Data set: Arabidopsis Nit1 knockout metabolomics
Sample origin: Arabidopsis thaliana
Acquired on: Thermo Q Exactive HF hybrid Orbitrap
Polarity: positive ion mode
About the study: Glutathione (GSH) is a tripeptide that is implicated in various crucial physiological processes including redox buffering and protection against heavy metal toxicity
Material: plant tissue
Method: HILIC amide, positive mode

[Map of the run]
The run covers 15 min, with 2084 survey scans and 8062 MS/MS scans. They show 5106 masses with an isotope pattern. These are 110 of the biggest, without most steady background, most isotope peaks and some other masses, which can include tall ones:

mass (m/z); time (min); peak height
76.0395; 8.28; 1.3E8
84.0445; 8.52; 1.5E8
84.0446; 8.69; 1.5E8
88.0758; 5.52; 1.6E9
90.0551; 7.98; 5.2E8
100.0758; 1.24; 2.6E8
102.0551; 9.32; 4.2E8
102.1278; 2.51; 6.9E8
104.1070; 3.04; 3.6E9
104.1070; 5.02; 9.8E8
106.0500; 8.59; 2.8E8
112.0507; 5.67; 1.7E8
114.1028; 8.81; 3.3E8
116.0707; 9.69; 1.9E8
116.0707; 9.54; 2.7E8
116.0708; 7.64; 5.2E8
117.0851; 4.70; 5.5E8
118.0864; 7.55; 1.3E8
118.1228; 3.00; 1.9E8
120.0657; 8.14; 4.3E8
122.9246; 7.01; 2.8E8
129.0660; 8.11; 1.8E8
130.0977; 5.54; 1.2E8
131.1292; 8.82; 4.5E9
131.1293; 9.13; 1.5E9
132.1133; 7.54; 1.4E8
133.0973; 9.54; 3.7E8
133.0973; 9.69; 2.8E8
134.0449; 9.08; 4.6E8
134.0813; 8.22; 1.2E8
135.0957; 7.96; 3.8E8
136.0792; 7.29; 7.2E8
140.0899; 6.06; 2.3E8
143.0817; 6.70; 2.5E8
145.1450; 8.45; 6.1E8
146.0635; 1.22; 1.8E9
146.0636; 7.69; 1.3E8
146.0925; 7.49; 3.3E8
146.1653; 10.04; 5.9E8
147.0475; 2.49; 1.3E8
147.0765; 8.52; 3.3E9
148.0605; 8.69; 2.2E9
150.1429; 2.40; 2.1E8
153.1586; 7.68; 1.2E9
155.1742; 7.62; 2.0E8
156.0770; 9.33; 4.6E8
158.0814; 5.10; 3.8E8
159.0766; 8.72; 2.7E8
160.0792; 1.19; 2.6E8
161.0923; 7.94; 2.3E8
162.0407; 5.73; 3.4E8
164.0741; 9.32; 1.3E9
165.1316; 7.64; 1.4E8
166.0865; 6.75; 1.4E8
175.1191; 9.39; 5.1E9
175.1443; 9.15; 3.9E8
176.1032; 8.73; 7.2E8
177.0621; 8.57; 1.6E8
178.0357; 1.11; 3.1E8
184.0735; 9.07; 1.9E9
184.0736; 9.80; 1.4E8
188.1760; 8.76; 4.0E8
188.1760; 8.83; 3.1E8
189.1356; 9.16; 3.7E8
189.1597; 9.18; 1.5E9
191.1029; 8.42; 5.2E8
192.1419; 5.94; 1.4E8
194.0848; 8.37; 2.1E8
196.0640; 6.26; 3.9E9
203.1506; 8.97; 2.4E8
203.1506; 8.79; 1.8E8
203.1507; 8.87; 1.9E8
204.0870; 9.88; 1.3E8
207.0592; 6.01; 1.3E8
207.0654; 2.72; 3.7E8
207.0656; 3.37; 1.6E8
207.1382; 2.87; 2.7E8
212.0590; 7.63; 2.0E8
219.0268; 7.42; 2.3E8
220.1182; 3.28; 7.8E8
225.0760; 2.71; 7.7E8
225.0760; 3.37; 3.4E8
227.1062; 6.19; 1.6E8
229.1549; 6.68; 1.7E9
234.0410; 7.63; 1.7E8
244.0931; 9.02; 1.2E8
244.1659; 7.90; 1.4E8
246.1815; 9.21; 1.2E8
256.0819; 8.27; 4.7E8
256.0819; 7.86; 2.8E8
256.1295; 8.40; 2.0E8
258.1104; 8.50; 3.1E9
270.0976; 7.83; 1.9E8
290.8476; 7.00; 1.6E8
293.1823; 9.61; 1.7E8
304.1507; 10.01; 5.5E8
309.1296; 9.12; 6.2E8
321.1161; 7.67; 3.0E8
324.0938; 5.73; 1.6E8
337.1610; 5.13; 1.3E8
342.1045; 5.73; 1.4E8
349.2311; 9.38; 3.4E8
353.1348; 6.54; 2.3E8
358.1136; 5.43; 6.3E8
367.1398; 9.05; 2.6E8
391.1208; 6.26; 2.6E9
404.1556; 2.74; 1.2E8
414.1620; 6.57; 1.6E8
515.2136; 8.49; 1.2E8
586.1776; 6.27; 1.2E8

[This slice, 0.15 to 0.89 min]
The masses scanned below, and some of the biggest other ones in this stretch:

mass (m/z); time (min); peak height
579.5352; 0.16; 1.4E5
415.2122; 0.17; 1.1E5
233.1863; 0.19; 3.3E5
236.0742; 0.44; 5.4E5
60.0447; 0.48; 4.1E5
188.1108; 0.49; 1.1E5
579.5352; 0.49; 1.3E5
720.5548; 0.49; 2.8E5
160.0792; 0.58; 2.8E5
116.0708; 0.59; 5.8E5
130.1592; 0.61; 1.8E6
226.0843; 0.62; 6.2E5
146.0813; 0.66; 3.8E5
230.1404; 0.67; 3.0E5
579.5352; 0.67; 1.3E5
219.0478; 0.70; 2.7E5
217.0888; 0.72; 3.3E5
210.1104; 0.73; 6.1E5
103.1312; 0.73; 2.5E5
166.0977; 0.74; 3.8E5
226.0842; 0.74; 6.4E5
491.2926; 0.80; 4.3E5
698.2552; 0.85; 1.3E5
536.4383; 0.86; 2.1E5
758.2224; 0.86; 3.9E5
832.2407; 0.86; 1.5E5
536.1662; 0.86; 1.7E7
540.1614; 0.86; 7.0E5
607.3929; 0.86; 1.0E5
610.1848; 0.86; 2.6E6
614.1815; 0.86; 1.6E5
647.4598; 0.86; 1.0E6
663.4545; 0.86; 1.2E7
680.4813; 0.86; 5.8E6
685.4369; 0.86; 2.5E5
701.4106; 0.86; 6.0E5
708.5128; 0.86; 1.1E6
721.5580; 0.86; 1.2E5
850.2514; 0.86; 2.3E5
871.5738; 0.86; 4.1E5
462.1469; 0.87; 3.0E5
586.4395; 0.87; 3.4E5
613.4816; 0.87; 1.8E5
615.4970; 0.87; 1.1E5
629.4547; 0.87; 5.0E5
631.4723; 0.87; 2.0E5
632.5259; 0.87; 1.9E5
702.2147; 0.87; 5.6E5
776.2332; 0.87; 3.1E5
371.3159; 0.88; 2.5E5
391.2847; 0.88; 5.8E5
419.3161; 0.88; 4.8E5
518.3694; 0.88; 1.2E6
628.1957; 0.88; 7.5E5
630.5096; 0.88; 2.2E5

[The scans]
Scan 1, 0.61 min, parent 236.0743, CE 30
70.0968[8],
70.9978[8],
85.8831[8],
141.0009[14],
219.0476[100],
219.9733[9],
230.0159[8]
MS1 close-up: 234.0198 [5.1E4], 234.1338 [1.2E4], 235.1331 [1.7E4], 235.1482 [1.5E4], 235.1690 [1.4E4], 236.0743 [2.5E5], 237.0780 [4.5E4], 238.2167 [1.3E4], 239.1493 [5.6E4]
Likely Diphenylsulfone, O=S(=O)(c1ccccc1)c1ccccc1 (C12H10O2S, [M+NH4]+). This scan alone may not settle the call. Confidence 0.81.
Candidates for C12H10O2S [M+NH4]+, with the chance of each:
  Diphenylsulfone, O=S(=O)(c1ccccc1)c1ccccc1 0.81
  other 0.19
Peak formulas, by exact mass:
  141.0009: C6H5O2S+ (loss of C6H9N)
  219.0476: C12H11O2S+ (loss of NH3)

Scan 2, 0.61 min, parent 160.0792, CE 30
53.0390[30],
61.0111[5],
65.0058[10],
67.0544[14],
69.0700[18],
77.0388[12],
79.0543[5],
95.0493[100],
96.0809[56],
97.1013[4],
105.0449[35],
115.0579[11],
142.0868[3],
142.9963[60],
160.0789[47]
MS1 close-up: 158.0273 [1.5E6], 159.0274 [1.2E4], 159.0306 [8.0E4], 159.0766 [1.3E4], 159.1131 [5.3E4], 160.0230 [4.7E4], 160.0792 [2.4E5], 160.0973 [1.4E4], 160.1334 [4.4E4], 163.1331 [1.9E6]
[M+H]+ of C7H13NOS; a weak lead is 6-methylsulfinylhexanenitrile, C[S+]([O-])CCCCCC#N or something close to it. Confidence 0.51.
Candidates for C7H13NOS [M+H]+, with the chance of each:
  6-methylsulfinylhexanenitrile, C[S+]([O-])CCCCCC#N 0.37
  6-(methylthio)hexanenitrile oxide, CSCCCCCC#[N+][O-] 0.07
  other 0.56
Peak formulas, by exact mass:
  53.0390: C4H5+
  61.0111: C2H5S+ (loss of C5H9NO)
  65.0058: CH5OS+ (loss of C6H9N)
  67.0544: C5H7+ (loss of C2H7NOS)
  69.0700: C5H9+ (loss of C2H5NOS)
  77.0388: C6H5+
  79.0543: C6H7+
  95.0493: C6H7O+
  96.0809: C6H10N+ (loss of CH4OS)
  97.1013: C7H13+ (loss of HNOS)
  115.0579: C6H11S+ (loss of CH3NO)
  160.0789: C7H14NOS+ (precursor)

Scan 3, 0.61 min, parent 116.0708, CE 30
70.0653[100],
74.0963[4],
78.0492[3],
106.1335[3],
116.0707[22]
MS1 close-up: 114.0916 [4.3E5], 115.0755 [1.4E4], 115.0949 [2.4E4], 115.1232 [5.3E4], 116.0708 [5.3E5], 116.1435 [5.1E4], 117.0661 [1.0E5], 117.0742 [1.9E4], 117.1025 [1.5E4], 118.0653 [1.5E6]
Ion C5H10NO2+, likely [M+H]+ of C5H9NO2; structure open. Confidence 0.85. Class: Carboxylic acids and derivatives.
Candidates for C5H9NO2 [M+H]+, with the chance of each:
  Proline, O=C(O)C1CCCN1 0.38
  other 0.62
Peak formulas, by exact mass:
  70.0653: C4H8N+ (loss of CH2O2)
  116.0707: C5H10NO2+ (precursor)

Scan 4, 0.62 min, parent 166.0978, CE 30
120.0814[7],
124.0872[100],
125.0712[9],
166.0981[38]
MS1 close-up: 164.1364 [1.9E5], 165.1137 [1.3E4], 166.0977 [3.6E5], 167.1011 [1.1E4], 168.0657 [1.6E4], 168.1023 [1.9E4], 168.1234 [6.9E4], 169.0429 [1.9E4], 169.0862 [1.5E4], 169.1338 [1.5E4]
Ion C8H12N3O+, likely [M+H]+ of C8H11N3O; structure open. Confidence 0.86.
Peak formulas, by exact mass:
  124.0872: C6H10N3+ (loss of C2H2O)
  125.0712: C6H9N2O+ (loss of C2H3N)
  166.0981: C8H12N3O+ (precursor)

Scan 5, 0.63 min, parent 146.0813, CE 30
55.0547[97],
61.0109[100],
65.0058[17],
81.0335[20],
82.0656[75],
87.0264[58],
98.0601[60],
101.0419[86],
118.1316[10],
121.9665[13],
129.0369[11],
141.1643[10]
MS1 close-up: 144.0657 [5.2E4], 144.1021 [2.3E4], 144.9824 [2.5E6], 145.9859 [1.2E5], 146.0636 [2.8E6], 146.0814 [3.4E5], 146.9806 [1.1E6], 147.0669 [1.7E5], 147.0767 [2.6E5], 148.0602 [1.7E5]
Ion formula C6H12NO3+; adduct and structure open. The spectrum may be mixed.

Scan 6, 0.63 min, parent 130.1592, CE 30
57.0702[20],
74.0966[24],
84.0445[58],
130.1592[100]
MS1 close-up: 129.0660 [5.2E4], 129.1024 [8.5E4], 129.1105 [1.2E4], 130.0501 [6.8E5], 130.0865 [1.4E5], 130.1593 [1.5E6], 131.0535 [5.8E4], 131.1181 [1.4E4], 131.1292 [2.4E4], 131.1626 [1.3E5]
Ion formula C8H20N+; adduct and structure open.

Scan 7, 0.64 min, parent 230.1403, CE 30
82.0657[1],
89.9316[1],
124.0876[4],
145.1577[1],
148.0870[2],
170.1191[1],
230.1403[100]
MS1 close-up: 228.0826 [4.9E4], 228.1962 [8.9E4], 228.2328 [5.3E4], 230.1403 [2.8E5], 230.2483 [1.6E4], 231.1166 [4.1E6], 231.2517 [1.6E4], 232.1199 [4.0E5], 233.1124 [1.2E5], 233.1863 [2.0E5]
Ion formula C12H16N5+; adduct and structure open. Confidence 0.92. Class: Diazines. This scan alone may not settle the call.
Peak formulas, by exact mass:
  82.0657: C5H8N+
  124.0876: C6H10N3+
  148.0870: C8H10N3+ (loss of C4H6N2)
  230.1403: C12H16N5+ (precursor)

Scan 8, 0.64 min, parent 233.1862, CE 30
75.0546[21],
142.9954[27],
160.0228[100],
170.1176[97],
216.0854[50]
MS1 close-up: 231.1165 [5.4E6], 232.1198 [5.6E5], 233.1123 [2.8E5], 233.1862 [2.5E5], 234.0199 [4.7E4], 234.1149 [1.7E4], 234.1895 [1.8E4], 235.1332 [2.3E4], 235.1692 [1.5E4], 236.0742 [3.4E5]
Tentative composition C11H25N2O3+. Some main peaks are unassigned, so the spectrum may be mixed. The spectrum may be mixed.

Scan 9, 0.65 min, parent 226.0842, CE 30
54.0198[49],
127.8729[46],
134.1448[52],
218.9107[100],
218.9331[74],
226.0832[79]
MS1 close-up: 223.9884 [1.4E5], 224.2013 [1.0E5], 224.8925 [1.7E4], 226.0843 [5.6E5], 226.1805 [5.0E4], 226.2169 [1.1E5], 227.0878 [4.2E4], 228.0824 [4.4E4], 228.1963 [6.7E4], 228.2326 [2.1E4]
Ion formula C9H17KNO3+; adduct and structure open. Another ion of the same compound would help confirm this.

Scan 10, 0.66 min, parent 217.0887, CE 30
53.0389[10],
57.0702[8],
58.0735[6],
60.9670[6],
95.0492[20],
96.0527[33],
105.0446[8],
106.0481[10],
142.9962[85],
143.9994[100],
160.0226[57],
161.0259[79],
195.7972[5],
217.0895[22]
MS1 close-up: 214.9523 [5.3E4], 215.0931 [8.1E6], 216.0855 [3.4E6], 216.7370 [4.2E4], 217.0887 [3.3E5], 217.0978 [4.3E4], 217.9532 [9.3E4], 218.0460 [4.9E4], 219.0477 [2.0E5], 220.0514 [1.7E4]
Reads as magnesium adduct ion (MgC4H16N3O4Na+). Confidence 0.55.

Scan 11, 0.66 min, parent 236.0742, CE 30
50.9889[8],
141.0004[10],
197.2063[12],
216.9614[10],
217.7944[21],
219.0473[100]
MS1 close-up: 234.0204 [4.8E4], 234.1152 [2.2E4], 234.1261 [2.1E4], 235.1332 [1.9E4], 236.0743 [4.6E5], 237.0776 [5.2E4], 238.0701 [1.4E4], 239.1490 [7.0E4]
[M+NH4]+ of C12H10O2S; a weak lead is Diphenylsulfone, O=S(=O)(c1ccccc1)c1ccccc1 or something close to it. Confidence 0.64.
Candidates for C12H10O2S [M+NH4]+, with the chance of each:
  Diphenylsulfone, O=S(=O)(c1ccccc1)c1ccccc1 0.35
  other 0.65
Peak formulas, by exact mass:
  141.0004: C6H5O2S+ (loss of C6H9N)
  219.0473: C12H11O2S+ (loss of NH3)

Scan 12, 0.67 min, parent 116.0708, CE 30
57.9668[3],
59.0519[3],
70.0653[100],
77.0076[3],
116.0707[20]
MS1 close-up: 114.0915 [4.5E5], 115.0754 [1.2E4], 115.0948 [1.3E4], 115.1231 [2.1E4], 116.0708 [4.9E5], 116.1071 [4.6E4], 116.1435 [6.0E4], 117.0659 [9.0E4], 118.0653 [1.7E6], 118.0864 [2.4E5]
Ion C5H10NO2+, likely [M+H]+ of C5H9NO2; structure open. Confidence 0.78. Class: Carboxylic acids and derivatives.
Candidates for C5H9NO2 [M+H]+, with the chance of each:
  Proline, O=C(O)C1CCCN1 0.36
  Allylglycine, C=CCC(N)C(=O)O 0.03
  other 0.61
Peak formulas, by exact mass:
  70.0653: C4H8N+ (loss of CH2O2)
  116.0707: C5H10NO2+ (precursor)

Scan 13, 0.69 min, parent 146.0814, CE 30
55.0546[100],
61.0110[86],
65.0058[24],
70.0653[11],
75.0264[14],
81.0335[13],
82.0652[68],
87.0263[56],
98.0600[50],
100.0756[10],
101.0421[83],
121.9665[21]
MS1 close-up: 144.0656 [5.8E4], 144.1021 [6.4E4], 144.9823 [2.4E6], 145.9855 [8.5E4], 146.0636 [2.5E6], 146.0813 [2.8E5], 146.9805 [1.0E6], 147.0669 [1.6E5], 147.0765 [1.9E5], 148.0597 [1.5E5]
[M+H]+ of C6H11NO3; a weak lead is N-Isobutyrylglycine, CC(C)C(=O)NCC(=O)O or something close to it. The spectrum may be mixed.

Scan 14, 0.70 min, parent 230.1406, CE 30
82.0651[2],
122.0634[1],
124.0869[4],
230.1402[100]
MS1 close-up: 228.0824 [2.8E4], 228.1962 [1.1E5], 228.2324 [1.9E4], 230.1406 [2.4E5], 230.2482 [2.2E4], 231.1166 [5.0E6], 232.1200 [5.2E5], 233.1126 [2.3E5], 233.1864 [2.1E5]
Ion formula C12H16N5+; adduct and structure open. This scan alone may not settle the call. Confidence 0.92.
Peak formulas, by exact mass:
  82.0651: C5H8N+
  124.0869: C6H10N3+
  230.1402: C12H16N5+ (precursor)

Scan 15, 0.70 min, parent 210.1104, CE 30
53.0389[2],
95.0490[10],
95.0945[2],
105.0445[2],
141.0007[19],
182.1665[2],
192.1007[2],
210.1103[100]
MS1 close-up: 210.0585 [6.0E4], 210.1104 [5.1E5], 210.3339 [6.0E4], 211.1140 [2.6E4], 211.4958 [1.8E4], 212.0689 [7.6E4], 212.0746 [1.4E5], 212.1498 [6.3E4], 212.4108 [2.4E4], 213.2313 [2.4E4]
Ion formula C9H17NNaO3+; adduct and structure open. Another ion of the same compound would help confirm this.

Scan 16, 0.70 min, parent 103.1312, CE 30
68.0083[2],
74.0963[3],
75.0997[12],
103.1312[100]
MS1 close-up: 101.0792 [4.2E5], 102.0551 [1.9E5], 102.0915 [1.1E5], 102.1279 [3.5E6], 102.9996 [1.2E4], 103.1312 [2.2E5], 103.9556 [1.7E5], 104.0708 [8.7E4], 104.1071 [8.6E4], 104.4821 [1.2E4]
Ion formula C6H16N+; adduct and structure open. What was isolated is the M+1 isotope of that ion.

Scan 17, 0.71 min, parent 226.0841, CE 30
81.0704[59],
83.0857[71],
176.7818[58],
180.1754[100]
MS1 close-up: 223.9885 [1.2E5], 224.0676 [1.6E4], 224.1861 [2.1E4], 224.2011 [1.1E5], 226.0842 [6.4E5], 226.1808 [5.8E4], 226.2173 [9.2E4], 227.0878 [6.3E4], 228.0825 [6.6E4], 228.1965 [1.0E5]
Ion formula C9H17KNO3+; adduct and structure open. Another ion of the same compound would help confirm this.

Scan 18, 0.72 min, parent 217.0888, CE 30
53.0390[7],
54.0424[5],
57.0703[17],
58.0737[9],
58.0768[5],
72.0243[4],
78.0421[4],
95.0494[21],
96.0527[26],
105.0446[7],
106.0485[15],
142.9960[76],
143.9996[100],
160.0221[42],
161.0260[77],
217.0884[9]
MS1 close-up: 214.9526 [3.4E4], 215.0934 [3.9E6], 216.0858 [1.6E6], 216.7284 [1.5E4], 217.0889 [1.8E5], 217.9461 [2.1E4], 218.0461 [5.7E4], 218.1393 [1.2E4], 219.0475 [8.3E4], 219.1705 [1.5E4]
Reads as magnesium adduct ion (MgC4H16N3O4Na+). Confidence 0.55.

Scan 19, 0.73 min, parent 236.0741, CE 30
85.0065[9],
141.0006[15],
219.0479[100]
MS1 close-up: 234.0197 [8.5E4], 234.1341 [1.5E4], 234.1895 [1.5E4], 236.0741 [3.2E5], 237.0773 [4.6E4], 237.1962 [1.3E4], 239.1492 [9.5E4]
Likely Diphenylsulfone, O=S(=O)(c1ccccc1)c1ccccc1 (C12H10O2S, [M+NH4]+). Confidence 0.89. Class: Benzene and substituted derivatives. This scan alone may not settle the call.
Candidates for C12H10O2S [M+NH4]+, with the chance of each:
  Diphenylsulfone, O=S(=O)(c1ccccc1)c1ccccc1 0.89
  other 0.11
Peak formulas, by exact mass:
  141.0006: C6H5O2S+ (loss of C6H9N)
  219.0479: C12H11O2S+ (loss of NH3)

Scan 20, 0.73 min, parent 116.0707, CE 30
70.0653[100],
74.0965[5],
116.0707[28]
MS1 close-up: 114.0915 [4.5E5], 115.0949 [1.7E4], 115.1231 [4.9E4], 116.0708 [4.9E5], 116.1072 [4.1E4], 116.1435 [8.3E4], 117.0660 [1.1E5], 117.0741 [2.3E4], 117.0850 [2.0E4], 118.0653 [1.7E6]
Ion C5H10NO2+, likely [M+H]+ of C5H9NO2; structure open. Confidence 0.78.
Candidates for C5H9NO2 [M+H]+, with the chance of each:
  Proline, O=C(O)C1CCCN1 0.36
  other 0.64
Peak formulas, by exact mass:
  70.0653: C4H8N+ (loss of CH2O2)
  116.0707: C5H10NO2+ (precursor)

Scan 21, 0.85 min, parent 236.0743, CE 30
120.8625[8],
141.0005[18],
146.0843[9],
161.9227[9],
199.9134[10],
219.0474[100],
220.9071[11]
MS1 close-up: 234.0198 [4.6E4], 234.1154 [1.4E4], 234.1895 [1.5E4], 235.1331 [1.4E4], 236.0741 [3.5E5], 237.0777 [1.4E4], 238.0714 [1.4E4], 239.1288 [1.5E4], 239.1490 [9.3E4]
Tentative composition C12H14NO2S+. Confidence 0.78.
Peak formulas, by exact mass:
  141.0005: C6H5O2S+ (loss of C6H9N)
  219.0474: C12H11O2S+ (loss of NH3)

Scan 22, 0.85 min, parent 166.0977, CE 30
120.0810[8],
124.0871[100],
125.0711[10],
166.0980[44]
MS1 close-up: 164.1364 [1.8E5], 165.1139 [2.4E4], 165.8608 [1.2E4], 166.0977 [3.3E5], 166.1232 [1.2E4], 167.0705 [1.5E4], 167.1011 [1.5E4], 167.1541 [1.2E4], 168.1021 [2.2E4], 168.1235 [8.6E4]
Ion C8H12N3O+, likely [M+H]+ of C8H11N3O; structure open. Confidence 0.86.
Peak formulas, by exact mass:
  124.0871: C6H10N3+ (loss of C2H2O)
  125.0711: C6H9N2O+ (loss of C2H3N)
  166.0980: C8H12N3O+ (precursor)

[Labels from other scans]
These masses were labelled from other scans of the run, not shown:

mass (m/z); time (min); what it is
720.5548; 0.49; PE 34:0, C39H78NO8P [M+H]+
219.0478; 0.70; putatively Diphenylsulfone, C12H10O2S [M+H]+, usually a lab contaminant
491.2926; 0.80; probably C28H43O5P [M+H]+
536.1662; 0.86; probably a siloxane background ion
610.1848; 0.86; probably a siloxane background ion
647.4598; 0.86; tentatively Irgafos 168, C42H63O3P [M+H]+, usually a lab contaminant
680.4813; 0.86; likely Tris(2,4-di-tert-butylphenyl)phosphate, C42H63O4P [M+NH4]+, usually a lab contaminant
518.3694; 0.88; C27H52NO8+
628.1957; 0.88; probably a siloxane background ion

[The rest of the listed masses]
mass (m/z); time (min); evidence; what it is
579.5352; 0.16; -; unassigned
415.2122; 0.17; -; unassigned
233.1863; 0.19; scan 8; tentatively C11H25N2O3+ (the spectrum may be mixed)
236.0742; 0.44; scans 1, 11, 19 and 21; likely Diphenylsulfone, C12H10O2S [M+NH4]+, usually a lab contaminant
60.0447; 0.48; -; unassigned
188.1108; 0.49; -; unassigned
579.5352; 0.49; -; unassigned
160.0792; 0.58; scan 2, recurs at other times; tentatively 6-methylsulfinylhexanenitrile or an isomer, C7H13NOS [M+H]+ (perhaps background, or a peak's tail)
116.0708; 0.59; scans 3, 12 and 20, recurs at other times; probably C5H9NO2 [M+H]+ (perhaps background, or a peak's tail)
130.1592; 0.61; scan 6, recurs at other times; probably C8H20N+ (perhaps background, or a peak's tail)
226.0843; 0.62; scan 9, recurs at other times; probably C9H17KNO3+ (perhaps background, or a peak's tail)
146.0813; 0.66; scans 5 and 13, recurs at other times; tentatively N-Isobutyrylglycine or an isomer, C6H11NO3 [M+H]+ (the spectrum may be mixed) (perhaps background, or a peak's tail)
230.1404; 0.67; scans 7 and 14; probably C12H16N5+
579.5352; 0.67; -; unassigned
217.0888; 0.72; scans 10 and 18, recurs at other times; probably a magnesium adduct ion (perhaps background, or a peak's tail)
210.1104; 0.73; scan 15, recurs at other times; probably C9H17NNaO3+ (perhaps background, or a peak's tail)
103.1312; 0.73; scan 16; perhaps an isotope peak of C6H16N+
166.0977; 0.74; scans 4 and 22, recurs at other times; probably C8H11N3O [M+H]+ (perhaps background, or a peak's tail)
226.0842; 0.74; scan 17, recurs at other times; probably C9H17KNO3+ (perhaps background, or a peak's tail)
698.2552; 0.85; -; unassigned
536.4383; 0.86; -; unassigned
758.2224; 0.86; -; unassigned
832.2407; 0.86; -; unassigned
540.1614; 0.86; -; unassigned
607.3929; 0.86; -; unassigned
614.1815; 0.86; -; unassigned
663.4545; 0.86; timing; probably [M+H]+ of the molecule that gives 680.4813 (likely Tris(2,4-di-tert-butylphenyl)phosphate), usually a lab contaminant
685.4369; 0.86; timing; probably [M+Na]+ of the molecule that gives 680.4813 (likely Tris(2,4-di-tert-butylphenyl)phosphate), usually a lab contaminant
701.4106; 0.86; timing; probably [M+K]+ of the molecule that gives 680.4813 (likely Tris(2,4-di-tert-butylphenyl)phosphate), usually a lab contaminant
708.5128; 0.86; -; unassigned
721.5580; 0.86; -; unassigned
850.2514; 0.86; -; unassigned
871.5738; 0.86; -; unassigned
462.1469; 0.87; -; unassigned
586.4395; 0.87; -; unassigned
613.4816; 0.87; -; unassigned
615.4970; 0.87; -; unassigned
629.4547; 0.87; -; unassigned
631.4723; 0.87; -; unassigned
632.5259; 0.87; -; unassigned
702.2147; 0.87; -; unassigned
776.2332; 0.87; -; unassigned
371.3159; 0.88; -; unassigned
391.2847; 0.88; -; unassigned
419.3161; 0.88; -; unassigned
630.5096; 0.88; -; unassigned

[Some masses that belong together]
- At 0.86 min, 4 masses probably come from one molecule, likely Tris(2,4-di-tert-butylphenyl)phosphate (C42H63O4P), usually a lab contaminant: 680.4813 [M+NH4]+, 663.4545 [M+H]+, 685.4369 [M+Na]+ and 701.4106 [M+K]+.